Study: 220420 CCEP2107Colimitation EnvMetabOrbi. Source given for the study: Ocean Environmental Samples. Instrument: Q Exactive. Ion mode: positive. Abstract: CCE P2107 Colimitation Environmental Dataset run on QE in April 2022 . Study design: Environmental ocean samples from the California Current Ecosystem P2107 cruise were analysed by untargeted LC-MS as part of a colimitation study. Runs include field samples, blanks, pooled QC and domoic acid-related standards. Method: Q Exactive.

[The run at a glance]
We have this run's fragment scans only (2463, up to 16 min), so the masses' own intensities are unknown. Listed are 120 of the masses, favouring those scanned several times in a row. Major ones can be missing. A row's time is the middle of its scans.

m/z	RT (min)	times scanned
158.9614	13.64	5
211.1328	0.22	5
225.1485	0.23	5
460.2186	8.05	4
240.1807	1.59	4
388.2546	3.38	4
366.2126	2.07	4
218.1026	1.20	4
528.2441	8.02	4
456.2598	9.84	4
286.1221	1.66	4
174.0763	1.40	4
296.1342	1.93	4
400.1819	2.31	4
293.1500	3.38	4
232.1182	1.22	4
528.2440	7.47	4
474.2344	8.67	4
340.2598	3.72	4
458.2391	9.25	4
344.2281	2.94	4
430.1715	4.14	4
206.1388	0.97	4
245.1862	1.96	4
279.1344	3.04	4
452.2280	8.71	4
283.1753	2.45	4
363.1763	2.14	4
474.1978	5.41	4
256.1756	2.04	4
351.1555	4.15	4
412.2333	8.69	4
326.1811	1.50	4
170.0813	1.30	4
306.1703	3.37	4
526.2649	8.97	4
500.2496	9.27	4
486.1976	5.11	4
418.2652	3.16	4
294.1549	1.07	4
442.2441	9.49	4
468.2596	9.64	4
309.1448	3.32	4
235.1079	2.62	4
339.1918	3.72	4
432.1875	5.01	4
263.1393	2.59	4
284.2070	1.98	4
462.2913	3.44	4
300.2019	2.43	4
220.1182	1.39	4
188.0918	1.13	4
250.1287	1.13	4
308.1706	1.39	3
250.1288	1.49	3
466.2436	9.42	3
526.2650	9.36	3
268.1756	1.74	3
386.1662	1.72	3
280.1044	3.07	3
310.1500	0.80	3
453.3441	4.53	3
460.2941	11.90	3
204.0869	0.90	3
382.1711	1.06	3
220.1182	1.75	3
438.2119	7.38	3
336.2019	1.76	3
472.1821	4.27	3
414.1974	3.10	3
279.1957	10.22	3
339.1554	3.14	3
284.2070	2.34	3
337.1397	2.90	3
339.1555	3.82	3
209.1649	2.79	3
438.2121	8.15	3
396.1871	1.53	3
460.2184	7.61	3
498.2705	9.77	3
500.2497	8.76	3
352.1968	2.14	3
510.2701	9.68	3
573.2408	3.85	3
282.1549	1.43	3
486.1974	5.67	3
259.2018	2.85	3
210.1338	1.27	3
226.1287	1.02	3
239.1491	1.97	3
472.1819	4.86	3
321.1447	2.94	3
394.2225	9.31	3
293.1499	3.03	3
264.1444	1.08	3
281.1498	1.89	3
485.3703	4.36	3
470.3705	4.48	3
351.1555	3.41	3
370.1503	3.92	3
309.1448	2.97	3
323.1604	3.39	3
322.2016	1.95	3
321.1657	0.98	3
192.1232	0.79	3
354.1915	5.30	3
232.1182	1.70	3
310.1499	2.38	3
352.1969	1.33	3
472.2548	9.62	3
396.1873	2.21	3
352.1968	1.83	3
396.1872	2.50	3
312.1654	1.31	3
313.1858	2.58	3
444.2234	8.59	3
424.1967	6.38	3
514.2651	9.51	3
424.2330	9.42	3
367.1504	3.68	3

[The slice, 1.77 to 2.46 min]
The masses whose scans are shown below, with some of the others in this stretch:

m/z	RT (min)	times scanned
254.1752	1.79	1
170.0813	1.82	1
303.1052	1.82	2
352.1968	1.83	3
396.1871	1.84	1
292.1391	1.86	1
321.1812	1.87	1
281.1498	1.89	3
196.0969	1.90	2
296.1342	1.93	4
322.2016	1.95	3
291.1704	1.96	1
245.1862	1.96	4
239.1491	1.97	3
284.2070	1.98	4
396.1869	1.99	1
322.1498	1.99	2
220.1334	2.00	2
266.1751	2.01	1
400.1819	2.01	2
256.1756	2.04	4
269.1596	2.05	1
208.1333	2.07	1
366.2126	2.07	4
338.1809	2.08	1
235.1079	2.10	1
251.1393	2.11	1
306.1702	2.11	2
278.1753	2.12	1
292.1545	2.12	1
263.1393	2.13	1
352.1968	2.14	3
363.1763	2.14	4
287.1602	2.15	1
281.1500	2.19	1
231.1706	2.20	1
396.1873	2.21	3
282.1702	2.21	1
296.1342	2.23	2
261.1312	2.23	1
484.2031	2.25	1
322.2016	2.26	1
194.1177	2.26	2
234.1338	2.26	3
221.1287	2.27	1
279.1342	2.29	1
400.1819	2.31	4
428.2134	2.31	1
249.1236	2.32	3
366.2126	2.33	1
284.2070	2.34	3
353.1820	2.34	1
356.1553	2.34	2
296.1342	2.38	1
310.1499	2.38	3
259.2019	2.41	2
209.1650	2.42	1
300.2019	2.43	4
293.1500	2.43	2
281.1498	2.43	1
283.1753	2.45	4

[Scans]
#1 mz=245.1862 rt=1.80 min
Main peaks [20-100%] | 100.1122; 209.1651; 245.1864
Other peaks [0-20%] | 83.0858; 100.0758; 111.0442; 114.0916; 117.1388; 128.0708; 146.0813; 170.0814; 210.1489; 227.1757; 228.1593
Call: Likely formula C12H24N2O3 ([M+H]+, ion C12H25N2O3+). Estimated probability 0.96.
Annotated peaks: m/z 83.0858 C6H11+ | m/z 100.0758 C5H10NO+ | m/z 100.1122 C6H14N+ | m/z 111.0442 C6H7O2+ | m/z 114.0916 C6H12NO+ | m/z 117.1388 C6H17N2+ | m/z 146.0813 C6H12NO3+ (C6H13N lost) | m/z 209.1651 C12H21N2O+ (2 H2O lost) | m/z 210.1489 C12H20NO2+ (H2O + NH3 lost) | m/z 227.1757 C12H23N2O2+ (H2O lost) | m/z 245.1864 precursor
Structure candidates for C12H24N2O3 [M+H]+, most likely first: 22% 6-(6-aminohexylamino)-6-oxohexanoic acid, NCCCCCCNC(=O)CCCCC(=O)O (in silico) | 78% not listed

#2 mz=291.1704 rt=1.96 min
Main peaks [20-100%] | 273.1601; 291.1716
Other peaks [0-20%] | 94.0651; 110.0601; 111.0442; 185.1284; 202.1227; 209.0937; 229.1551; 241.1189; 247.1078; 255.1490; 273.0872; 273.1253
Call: Likely formula C16H22N2O3 ([M+H]+, ion C16H23N2O3+). Estimated probability 0.75.
Annotated peaks: m/z 185.1284 C9H17N2O2+ | m/z 273.1601 C16H21N2O2+ (H2O lost) | m/z 291.1716 precursor
Structure candidates for C16H22N2O3 [M+H]+, most likely first: 12% Procaterol, CCC(NC(C)C)C(O)c1ccc(O)c2nc(O)ccc12 | 88% not listed

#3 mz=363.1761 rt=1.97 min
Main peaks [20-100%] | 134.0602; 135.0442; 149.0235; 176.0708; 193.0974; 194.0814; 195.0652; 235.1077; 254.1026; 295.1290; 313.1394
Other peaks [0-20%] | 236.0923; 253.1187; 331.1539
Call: Likely formula C15H26N2O8 ([M+H]+, ion C15H27N2O8+). Estimated probability 0.97.
Annotated peaks: m/z 134.0602 C8H8NO+ | m/z 135.0442 C8H7O2+ | m/z 149.0235 C8H5O3+ | m/z 176.0708 C10H10NO2+ | m/z 193.0974 C10H13N2O2+ | m/z 194.0814 C10H12NO3+ | m/z 195.0652 C10H11O4+ | m/z 235.1077 C12H15N2O3+ | m/z 236.0923 C12H14NO4+ | m/z 253.1187 C12H17N2O4+ | m/z 254.1026 C12H16NO5+ | m/z 295.1290 C14H19N2O5+ | m/z 313.1394 C14H21N2O6+
Structure candidates for C15H26N2O8 [M+H]+, most likely first: 14% COC(=O)C1(OC)CC(O)C(NC(C)=O)C(C(NC(C)=O)C(C)O)O1 (in silico) | 86% not listed

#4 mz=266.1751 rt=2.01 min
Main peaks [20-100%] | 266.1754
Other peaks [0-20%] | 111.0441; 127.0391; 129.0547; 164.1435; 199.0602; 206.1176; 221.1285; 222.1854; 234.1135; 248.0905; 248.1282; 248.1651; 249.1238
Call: Composition C15H24NO3+; not identified further. Estimated probability 0.93.
Annotated peaks: m/z 111.0441 C6H7O2+ | m/z 127.0391 C6H7O3+ | m/z 129.0547 C6H9O3+ | m/z 164.1435 C11H18N+ | m/z 206.1176 C12H16NO2+ (C3H8O lost) | m/z 222.1854 C14H24NO+ (CO2 lost) | m/z 248.1651 C15H22NO2+ (H2O lost) | m/z 266.1754 precursor

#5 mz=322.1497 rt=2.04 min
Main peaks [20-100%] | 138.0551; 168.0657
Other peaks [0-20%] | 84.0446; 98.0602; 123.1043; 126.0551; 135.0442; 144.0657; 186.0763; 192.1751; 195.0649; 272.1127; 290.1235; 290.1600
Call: Likely formula C13H23NO8 ([M+H]+, ion C13H24NO8+). Estimated probability 0.96.
Annotated peaks: m/z 84.0446 C4H6NO+ | m/z 98.0602 C5H8NO+ | m/z 126.0551 C6H8NO2+ | m/z 135.0442 C8H7O2+ | m/z 138.0551 C7H8NO2+ | m/z 144.0657 C6H10NO3+ | m/z 168.0657 C8H10NO3+ | m/z 186.0763 C8H12NO4+ | m/z 195.0649 C10H11O4+ | m/z 272.1127 C12H18NO6+ | m/z 290.1235 C12H20NO7+ (CH4O lost)

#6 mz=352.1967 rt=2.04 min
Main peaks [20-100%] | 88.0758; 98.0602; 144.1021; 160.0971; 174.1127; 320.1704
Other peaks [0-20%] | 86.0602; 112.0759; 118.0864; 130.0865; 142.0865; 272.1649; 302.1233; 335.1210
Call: Likely formula C15H29NO8 ([M+H]+, ion C15H30NO8+). Estimated probability 0.96. Likely class: Organooxygen compounds.
Annotated peaks: m/z 86.0602 C4H8NO+ | m/z 88.0758 C4H10NO+ | m/z 98.0602 C5H8NO+ | m/z 112.0759 C6H10NO+ | m/z 118.0864 C5H12NO2+ | m/z 130.0865 C6H12NO2+ | m/z 142.0865 C7H12NO2+ | m/z 144.1021 C7H14NO2+ | m/z 160.0971 C7H14NO3+ | m/z 174.1127 C8H16NO3+ | m/z 320.1704 C14H26NO7+ (CH4O lost)

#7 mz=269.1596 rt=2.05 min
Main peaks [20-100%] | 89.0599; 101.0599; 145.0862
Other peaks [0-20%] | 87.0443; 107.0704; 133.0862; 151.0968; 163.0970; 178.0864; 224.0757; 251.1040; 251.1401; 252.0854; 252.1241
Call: Tentative formulas, best first: C11H25O7+, score 0.78. If right, neutral C11H24O7, [M+H]+. Assuming C11H25O7+: assigned ions: 163.0970 C7H15O4+, 151.0968 C6H15O4+, 145.0862 C7H13O3+, 133.0862 C6H13O3+, 107.0704 C4H11O3+, 101.0599 C5H9O2+, 89.0599 C4H9O2+, 87.0443 C4H7O2+. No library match.

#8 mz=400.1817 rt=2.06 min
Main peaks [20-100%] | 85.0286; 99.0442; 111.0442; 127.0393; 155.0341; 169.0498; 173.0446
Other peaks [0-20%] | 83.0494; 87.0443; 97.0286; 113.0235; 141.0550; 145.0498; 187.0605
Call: Likely formula C15H26O11 ([M+NH4]+, ion C15H30NO11+). Estimated probability 0.98.
Annotated peaks: m/z 83.0494 C5H7O+ | m/z 85.0286 C4H5O2+ | m/z 87.0443 C4H7O2+ | m/z 97.0286 C5H5O2+ | m/z 99.0442 C5H7O2+ | m/z 111.0442 C6H7O2+ | m/z 113.0235 C5H5O3+ | m/z 127.0393 C6H7O3+ | m/z 141.0550 C7H9O3+ | m/z 145.0498 C6H9O4+ | m/z 155.0341 C7H7O4+ | m/z 169.0498 C8H9O4+ | m/z 173.0446 C7H9O5+ | m/z 187.0605 C8H11O5+

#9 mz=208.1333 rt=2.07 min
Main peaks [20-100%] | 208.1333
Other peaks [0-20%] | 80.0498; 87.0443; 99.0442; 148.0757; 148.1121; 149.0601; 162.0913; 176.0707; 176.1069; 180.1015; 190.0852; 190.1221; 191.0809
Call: Composition C12H18NO2+; not identified further. Estimated probability 0.99.
Annotated peaks: m/z 80.0498 C5H6N+ | m/z 87.0443 C4H7O2+ | m/z 99.0442 C5H7O2+ | m/z 148.0757 C9H10NO+ (C3H8O lost) | m/z 148.1121 C10H14N+ (C2H4O2 lost) | m/z 149.0601 C9H9O2+ (C3H9N lost) | m/z 162.0913 C10H12NO+ (C2H6O lost) | m/z 176.1069 C11H14NO+ (CH4O lost) | m/z 180.1015 C10H14NO2+ (C2H4 lost) | m/z 190.1221 C12H16NO+ (H2O lost) | m/z 208.1333 precursor

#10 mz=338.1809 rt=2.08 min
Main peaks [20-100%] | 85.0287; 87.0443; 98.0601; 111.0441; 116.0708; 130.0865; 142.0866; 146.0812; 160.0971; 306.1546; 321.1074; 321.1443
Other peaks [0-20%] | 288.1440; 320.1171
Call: Likely formula C14H27NO8 ([M+H]+, ion C14H28NO8+). Estimated probability 0.93.
Annotated peaks: m/z 85.0287 C4H5O2+ | m/z 87.0443 C4H7O2+ | m/z 98.0601 C5H8NO+ | m/z 111.0441 C6H7O2+ | m/z 116.0708 C5H10NO2+ | m/z 130.0865 C6H12NO2+ | m/z 142.0866 C7H12NO2+ | m/z 146.0812 C6H12NO3+ | m/z 160.0971 C7H14NO3+ | m/z 288.1440 C13H22NO6+ | m/z 306.1546 C13H24NO7+ (CH4O lost)

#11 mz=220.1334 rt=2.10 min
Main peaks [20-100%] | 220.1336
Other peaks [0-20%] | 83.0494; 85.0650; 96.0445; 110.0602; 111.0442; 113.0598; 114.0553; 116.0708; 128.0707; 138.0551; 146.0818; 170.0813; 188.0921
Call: Likely formula C13H17NO2 ([M+H]+, ion C13H18NO2+). Estimated probability 0.79.
Annotated peaks: m/z 83.0494 C5H7O+ | m/z 85.0650 C5H9O+ | m/z 96.0445 C5H6NO+ | m/z 110.0602 C6H8NO+ | m/z 111.0442 C6H7O2+ | m/z 113.0598 C6H9O2+ | m/z 114.0553 C5H8NO2+ | m/z 116.0708 C5H10NO2+ | m/z 128.0707 C6H10NO2+ (C7H8 lost) | m/z 138.0551 C7H8NO2+ (C6H10 lost) | m/z 220.1336 precursor

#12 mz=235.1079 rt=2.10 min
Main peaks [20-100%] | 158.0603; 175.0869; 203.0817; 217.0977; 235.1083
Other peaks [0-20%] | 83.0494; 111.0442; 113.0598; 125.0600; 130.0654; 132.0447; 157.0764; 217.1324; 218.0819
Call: Composition C12H15N2O3+; not identified further. Estimated probability 0.99.
Annotated peaks: m/z 83.0494 C5H7O+ | m/z 111.0442 C6H7O2+ | m/z 113.0598 C6H9O2+ | m/z 125.0600 C7H9O2+ | m/z 130.0654 C9H8N+ | m/z 132.0447 C8H6NO+ | m/z 157.0764 C10H9N2+ (C2H6O3 lost) | m/z 158.0603 C10H8NO+ (C2H7NO2 lost) | m/z 175.0869 C10H11N2O+ (C2H4O2 lost) | m/z 203.0817 C11H11N2O2+ (CH4O lost) | m/z 217.0977 C12H13N2O2+ (H2O lost) | m/z 218.0819 C12H12NO3+ (NH3 lost) | m/z 235.1083 precursor

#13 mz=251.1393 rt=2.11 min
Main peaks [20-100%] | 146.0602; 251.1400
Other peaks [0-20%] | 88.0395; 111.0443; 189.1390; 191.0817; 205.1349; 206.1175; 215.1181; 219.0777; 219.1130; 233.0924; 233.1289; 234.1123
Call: Composition C13H19N2O3+; not identified further. Estimated probability 1.00.
Annotated peaks: m/z 88.0395 C3H6NO2+ | m/z 111.0443 C6H7O2+ | m/z 146.0602 C9H8NO+ | m/z 189.1390 C12H17N2+ (CH2O3 lost) | m/z 191.0817 C10H11N2O2+ (C3H8O lost) | m/z 206.1175 C12H16NO2+ (CH3NO lost) | m/z 215.1181 C13H15N2O+ (2 H2O lost) | m/z 219.1130 C12H15N2O2+ (CH4O lost) | m/z 233.1289 C13H17N2O2+ (H2O lost) | m/z 234.1123 C13H16NO3+ (NH3 lost) | m/z 251.1400 precursor

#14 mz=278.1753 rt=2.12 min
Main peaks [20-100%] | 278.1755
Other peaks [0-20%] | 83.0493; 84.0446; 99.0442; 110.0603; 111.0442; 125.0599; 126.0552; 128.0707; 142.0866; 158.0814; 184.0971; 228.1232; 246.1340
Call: Composition C16H24NO3+; not identified further. Estimated probability 0.98.
Annotated peaks: m/z 83.0493 C5H7O+ | m/z 84.0446 C4H6NO+ | m/z 99.0442 C5H7O2+ | m/z 110.0603 C6H8NO+ | m/z 111.0442 C6H7O2+ | m/z 125.0599 C7H9O2+ | m/z 126.0552 C6H8NO2+ | m/z 128.0707 C6H10NO2+ | m/z 142.0866 C7H12NO2+ | m/z 158.0814 C7H12NO3+ | m/z 184.0971 C9H14NO3+ (C7H10 lost) | m/z 278.1755 precursor

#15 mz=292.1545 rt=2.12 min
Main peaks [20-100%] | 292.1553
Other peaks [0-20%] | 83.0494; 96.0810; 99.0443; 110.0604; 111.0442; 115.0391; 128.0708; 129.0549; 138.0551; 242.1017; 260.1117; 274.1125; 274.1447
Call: Composition C16H22NO4+; not identified further. Estimated probability 0.99.
Annotated peaks: m/z 83.0494 C5H7O+ | m/z 96.0810 C6H10N+ | m/z 99.0443 C5H7O2+ | m/z 110.0604 C6H8NO+ | m/z 111.0442 C6H7O2+ | m/z 115.0391 C5H7O3+ | m/z 128.0708 C6H10NO2+ | m/z 129.0549 C6H9O3+ | m/z 138.0551 C7H8NO2+ | m/z 274.1447 C16H20NO3+ (H2O lost) | m/z 292.1553 precursor

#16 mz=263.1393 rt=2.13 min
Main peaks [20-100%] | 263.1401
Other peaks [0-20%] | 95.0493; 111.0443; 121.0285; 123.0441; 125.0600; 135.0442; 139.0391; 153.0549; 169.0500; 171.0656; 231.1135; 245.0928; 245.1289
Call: Composition C14H19N2O3+; not identified further. Estimated probability 0.99.
Annotated peaks: m/z 95.0493 C6H7O+ | m/z 111.0443 C6H7O2+ | m/z 121.0285 C7H5O2+ | m/z 123.0441 C7H7O2+ | m/z 125.0600 C7H9O2+ | m/z 135.0442 C8H7O2+ | m/z 139.0391 C7H7O3+ | m/z 153.0549 C8H9O3+ | m/z 231.1135 C13H15N2O2+ (CH4O lost) | m/z 245.1289 C14H17N2O2+ (H2O lost) | m/z 263.1401 precursor

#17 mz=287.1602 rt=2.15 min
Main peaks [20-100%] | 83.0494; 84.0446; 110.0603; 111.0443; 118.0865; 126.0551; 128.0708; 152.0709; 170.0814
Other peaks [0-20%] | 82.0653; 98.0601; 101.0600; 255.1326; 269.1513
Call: Composition C13H23N2O5+; not identified further. Estimated probability 0.98.
Annotated peaks: m/z 82.0653 C5H8N+ | m/z 83.0494 C5H7O+ | m/z 84.0446 C4H6NO+ | m/z 98.0601 C5H8NO+ | m/z 101.0600 C5H9O2+ | m/z 110.0603 C6H8NO+ | m/z 111.0443 C6H7O2+ | m/z 118.0865 C5H12NO2+ | m/z 126.0551 C6H8NO2+ | m/z 128.0708 C6H10NO2+ | m/z 152.0709 C8H10NO2+ | m/z 170.0814 C8H12NO3+

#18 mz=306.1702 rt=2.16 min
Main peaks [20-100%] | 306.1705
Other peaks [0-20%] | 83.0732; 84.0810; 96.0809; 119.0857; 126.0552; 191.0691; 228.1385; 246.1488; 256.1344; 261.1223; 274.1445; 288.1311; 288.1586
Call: Likely formula C17H23NO4 ([M+H]+, ion C17H24NO4+). Estimated probability 0.78.
Annotated peaks: m/z 84.0810 C5H10N+ | m/z 96.0809 C6H10N+ | m/z 119.0857 C9H11+ | m/z 126.0552 C6H8NO2+ | m/z 228.1385 C15H18NO+ (C2H6O3 lost) | m/z 246.1488 C15H20NO2+ (C2H4O2 lost) | m/z 256.1344 C16H18NO2+ | m/z 274.1445 C16H20NO3+ (CH4O lost) | m/z 306.1705 precursor
Structure candidates for C17H23NO4 [M+H]+, most likely first: 19% COC1CC=C2CCN3CCCC4(O)COC(=O)C=C4C23C1 | 81% not listed

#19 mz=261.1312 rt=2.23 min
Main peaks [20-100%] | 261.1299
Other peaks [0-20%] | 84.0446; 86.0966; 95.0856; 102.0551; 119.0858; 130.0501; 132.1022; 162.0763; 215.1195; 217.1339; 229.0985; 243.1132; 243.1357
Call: Fragments with one fitting formula: 132.1022 C6H14NO2+, 119.0858 C9H11+, 102.0551 C4H8NO2+, 95.0856 C7H11+, 86.0966 C5H12N+, 84.0446 C4H6NO+. Commonly read as 86.0966 (leucine or isoleucine immonium), though other structures fit. Formula: undetermined. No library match.

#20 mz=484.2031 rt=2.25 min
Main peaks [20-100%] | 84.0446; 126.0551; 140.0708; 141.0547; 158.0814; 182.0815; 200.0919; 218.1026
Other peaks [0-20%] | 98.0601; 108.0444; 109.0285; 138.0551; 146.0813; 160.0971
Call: Composition C19H34NO13+; not identified further. Estimated probability 0.97.
Annotated peaks: m/z 84.0446 C4H6NO+ | m/z 98.0601 C5H8NO+ | m/z 108.0444 C6H6NO+ | m/z 109.0285 C6H5O2+ | m/z 126.0551 C6H8NO2+ | m/z 138.0551 C7H8NO2+ | m/z 140.0708 C7H10NO2+ | m/z 141.0547 C7H9O3+ | m/z 146.0813 C6H12NO3+ | m/z 158.0814 C7H12NO3+ | m/z 160.0971 C7H14NO3+ | m/z 182.0815 C9H12NO3+ | m/z 200.0919 C9H14NO4+ | m/z 218.1026 C9H16NO5+

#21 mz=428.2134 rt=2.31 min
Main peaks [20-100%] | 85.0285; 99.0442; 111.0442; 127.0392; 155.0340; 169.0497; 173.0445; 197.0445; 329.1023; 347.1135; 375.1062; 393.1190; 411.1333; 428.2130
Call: Fragments with one fitting formula: 173.0445 C7H9O5+, 169.0497 C8H9O4+, 155.0340 C7H7O4+, 127.0392 C6H7O3+, 111.0442 C6H7O2+, 99.0442 C5H7O2+, 85.0285 C4H5O2+. Formula: undetermined. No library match.

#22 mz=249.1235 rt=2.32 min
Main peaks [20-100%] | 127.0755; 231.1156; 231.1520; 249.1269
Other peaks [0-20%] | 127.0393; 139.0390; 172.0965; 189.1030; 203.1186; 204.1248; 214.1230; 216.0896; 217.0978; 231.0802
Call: Losses from the precursor: CH4O to 217.0978. Fragments with one fitting formula: 127.0755 C7H11O2+, 127.0393 C6H7O3+. Formula: undetermined. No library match.

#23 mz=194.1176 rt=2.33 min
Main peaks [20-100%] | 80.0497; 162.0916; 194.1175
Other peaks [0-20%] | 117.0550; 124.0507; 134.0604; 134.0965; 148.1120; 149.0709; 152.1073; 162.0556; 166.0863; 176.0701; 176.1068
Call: Composition C11H16NO2+; not identified further. A better scan would help confirm this. Estimated probability 0.92.
Annotated peaks: m/z 80.0497 C5H6N+ | m/z 134.0604 C8H8NO+ (C3H8O lost) | m/z 134.0965 C9H12N+ (C2H4O2 lost) | m/z 148.1120 C10H14N+ (CH2O2 lost) | m/z 152.1073 C9H14NO+ (C2H2O lost) | m/z 162.0916 C10H12NO+ (CH4O lost) | m/z 166.0863 C9H12NO2+ (C2H4 lost) | m/z 176.1068 C11H14NO+ (H2O lost) | m/z 194.1175 precursor
Structure candidates for C11H16NO2 [M]+, most likely first: 16% 6-pyridin-1-ium-1-ylhexanoic acid, O=C(O)CCCCC[n+]1ccccc1 | 84% not listed

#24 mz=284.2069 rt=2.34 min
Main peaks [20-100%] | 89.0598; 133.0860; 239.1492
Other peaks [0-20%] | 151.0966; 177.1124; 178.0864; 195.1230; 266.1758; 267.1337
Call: [M+NH4]+ of C12H26O6; best candidate, uncertain: 3,6,9,12,15-Pentaoxaheptadecan-1-ol, CCOCCOCCOCCOCCOCCO. Estimated probability 0.54.
Annotated peaks: m/z 89.0598 C4H9O2+ | m/z 133.0860 C6H13O3+ | m/z 151.0966 C6H15O4+ | m/z 195.1230 C8H19O5+ (C4H11NO lost) | m/z 239.1492 C10H23O6+ (C2H7N lost)
Structure candidates for C12H26O6 [M+NH4]+, most likely first: 54% 3,6,9,12,15-Pentaoxaheptadecan-1-ol, CCOCCOCCOCCOCCOCCO | 46% not listed

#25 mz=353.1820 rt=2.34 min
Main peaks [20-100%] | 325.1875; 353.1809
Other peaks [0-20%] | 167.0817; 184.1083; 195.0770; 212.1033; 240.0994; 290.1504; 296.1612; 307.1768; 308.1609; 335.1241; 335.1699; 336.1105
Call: Composition C16H25N4O5+; not identified further. Estimated probability 1.00.
Annotated peaks: m/z 167.0817 C8H11N2O2+ | m/z 184.1083 C8H14N3O2+ | m/z 195.0770 C9H11N2O3+ | m/z 212.1033 C9H14N3O3+ | m/z 290.1504 C15H20N3O3+ (CH5NO2 lost) | m/z 296.1612 C14H22N3O4+ (C2H3NO lost) | m/z 307.1768 C15H23N4O3+ (CH2O2 lost) | m/z 308.1609 C15H22N3O4+ (CH3NO lost) | m/z 325.1875 C15H25N4O4+ (CO lost) | m/z 353.1809 precursor

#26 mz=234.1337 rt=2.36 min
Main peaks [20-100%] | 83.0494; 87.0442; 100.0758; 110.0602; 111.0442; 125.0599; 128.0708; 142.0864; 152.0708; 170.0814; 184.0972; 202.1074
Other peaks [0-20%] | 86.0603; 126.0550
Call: Tentatively N-(4-hydroxy-5,6-dimethoxy-2-methyloxan-3-yl)acetamide, COC1OC(C)C(NC(C)=O)C(O)C1OC or a related isomer (C10H19NO5, [M+H]+). Estimated probability 0.50.
Annotated peaks: m/z 83.0494 C5H7O+ | m/z 86.0603 C4H8NO+ | m/z 87.0442 C4H7O2+ | m/z 100.0758 C5H10NO+ | m/z 110.0602 C6H8NO+ | m/z 111.0442 C6H7O2+ | m/z 125.0599 C7H9O2+ | m/z 126.0550 C6H8NO2+ | m/z 128.0708 C6H10NO2+ | m/z 142.0864 C7H12NO2+ (C3H8O3 lost) | m/z 152.0708 C8H10NO2+ | m/z 170.0814 C8H12NO3+ | m/z 184.0972 C9H14NO3+ | m/z 202.1074 C9H16NO4+ (CH4O lost)

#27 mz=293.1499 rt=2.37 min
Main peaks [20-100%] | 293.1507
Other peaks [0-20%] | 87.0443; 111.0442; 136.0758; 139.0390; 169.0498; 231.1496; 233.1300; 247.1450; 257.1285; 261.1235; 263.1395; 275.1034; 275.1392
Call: Likely formula C15H20N2O4 ([M+H]+, ion C15H21N2O4+). Estimated probability 0.81.
Annotated peaks: m/z 87.0443 C4H7O2+ | m/z 111.0442 C6H7O2+ | m/z 136.0758 C8H10NO+ | m/z 139.0390 C7H7O3+ | m/z 169.0498 C8H9O4+ | m/z 231.1496 C14H19N2O+ (CH2O3 lost) | m/z 247.1450 C14H19N2O2+ (CH2O2 lost) | m/z 257.1285 C15H17N2O2+ (2 H2O lost) | m/z 261.1235 C14H17N2O3+ (CH4O lost) | m/z 263.1395 C14H19N2O3+ (CH2O lost) | m/z 275.1392 C15H19N2O3+ (H2O lost) | m/z 293.1507 precursor

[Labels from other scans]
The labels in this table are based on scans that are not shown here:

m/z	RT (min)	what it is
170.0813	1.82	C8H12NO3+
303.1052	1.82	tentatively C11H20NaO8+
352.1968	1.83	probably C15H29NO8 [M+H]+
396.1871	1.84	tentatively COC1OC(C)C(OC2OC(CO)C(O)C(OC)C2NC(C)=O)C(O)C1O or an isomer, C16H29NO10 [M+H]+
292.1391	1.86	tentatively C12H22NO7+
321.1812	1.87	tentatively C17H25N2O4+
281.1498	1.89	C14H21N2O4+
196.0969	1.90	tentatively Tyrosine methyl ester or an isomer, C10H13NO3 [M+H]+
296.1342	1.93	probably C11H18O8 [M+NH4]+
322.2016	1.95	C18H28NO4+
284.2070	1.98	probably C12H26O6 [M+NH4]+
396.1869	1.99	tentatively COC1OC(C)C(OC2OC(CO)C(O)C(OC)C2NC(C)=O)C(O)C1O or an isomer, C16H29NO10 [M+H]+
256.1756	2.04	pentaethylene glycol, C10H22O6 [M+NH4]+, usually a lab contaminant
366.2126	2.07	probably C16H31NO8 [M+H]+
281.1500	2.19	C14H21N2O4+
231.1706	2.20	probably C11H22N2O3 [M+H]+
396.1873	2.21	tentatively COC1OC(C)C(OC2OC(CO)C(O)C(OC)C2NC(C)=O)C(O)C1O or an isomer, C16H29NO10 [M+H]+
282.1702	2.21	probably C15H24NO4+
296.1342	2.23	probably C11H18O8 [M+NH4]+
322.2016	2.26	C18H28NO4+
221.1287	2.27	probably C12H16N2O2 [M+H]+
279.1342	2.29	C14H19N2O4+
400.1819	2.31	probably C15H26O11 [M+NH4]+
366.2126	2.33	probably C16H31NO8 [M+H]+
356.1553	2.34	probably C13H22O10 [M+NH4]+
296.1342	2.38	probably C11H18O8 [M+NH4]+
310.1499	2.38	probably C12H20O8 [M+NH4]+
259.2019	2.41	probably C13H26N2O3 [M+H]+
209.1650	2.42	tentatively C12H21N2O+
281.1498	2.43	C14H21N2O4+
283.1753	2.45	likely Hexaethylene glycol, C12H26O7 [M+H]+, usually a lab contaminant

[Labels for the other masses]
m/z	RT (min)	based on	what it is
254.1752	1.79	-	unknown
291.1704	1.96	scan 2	probably C16H22N2O3 [M+H]+
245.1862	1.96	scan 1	probably C12H24N2O3 [M+H]+
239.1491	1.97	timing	probably [M+H]+ of the molecule that gives 256.1756 (pentaethylene glycol), usually a lab contaminant
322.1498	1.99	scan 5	probably C13H23NO8 [M+H]+
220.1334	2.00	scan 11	probably C13H17NO2 [M+H]+
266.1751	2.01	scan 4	C15H24NO3+
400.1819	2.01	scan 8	probably C15H26O11 [M+NH4]+
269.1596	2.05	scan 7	unknown
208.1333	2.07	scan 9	C12H18NO2+
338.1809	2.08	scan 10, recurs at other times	probably C14H27NO8 [M+H]+ (perhaps background, or a peak's tail)
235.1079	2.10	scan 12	C12H15N2O3+
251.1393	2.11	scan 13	C13H19N2O3+
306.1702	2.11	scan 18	probably C17H23NO4 [M+H]+
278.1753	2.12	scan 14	C16H24NO3+
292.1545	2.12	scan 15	C16H22NO4+
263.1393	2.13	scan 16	C14H19N2O3+
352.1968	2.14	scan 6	probably C15H29NO8 [M+H]+
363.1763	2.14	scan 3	probably C15H26N2O8 [M+H]+
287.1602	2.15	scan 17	C13H23N2O5+
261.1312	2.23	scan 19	unknown
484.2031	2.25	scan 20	C19H34NO13+
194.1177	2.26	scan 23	probably C11H16NO2+
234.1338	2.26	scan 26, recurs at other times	tentatively N-(4-hydroxy-5,6-dimethoxy-2-methyloxan-3-yl)acetamide or an isomer, C10H19NO5 [M+H]+ (perhaps background, or a peak's tail)
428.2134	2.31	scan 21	unknown
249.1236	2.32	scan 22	unknown
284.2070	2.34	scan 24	tentatively 3,6,9,12,15-Pentaoxaheptadecan-1-ol, C12H26O6 [M+NH4]+, usually a lab contaminant
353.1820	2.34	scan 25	C16H25N4O5+
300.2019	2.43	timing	probably [M+NH4]+ of the molecule that gives 283.1753 (likely Hexaethylene glycol), usually a lab contaminant
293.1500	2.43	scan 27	probably C15H20N2O4 [M+H]+

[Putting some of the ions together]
- At 2.04 min, 2 masses probably come from one molecule, pentaethylene glycol (C10H22O6), usually a lab contaminant: 256.1756 [M+NH4]+ and 239.1491 [M+H]+.
- At 2.45 min, 2 masses probably come from one molecule, likely Hexaethylene glycol (C12H26O7), usually a lab contaminant: 283.1753 [M+H]+ and 300.2019 [M+NH4]+.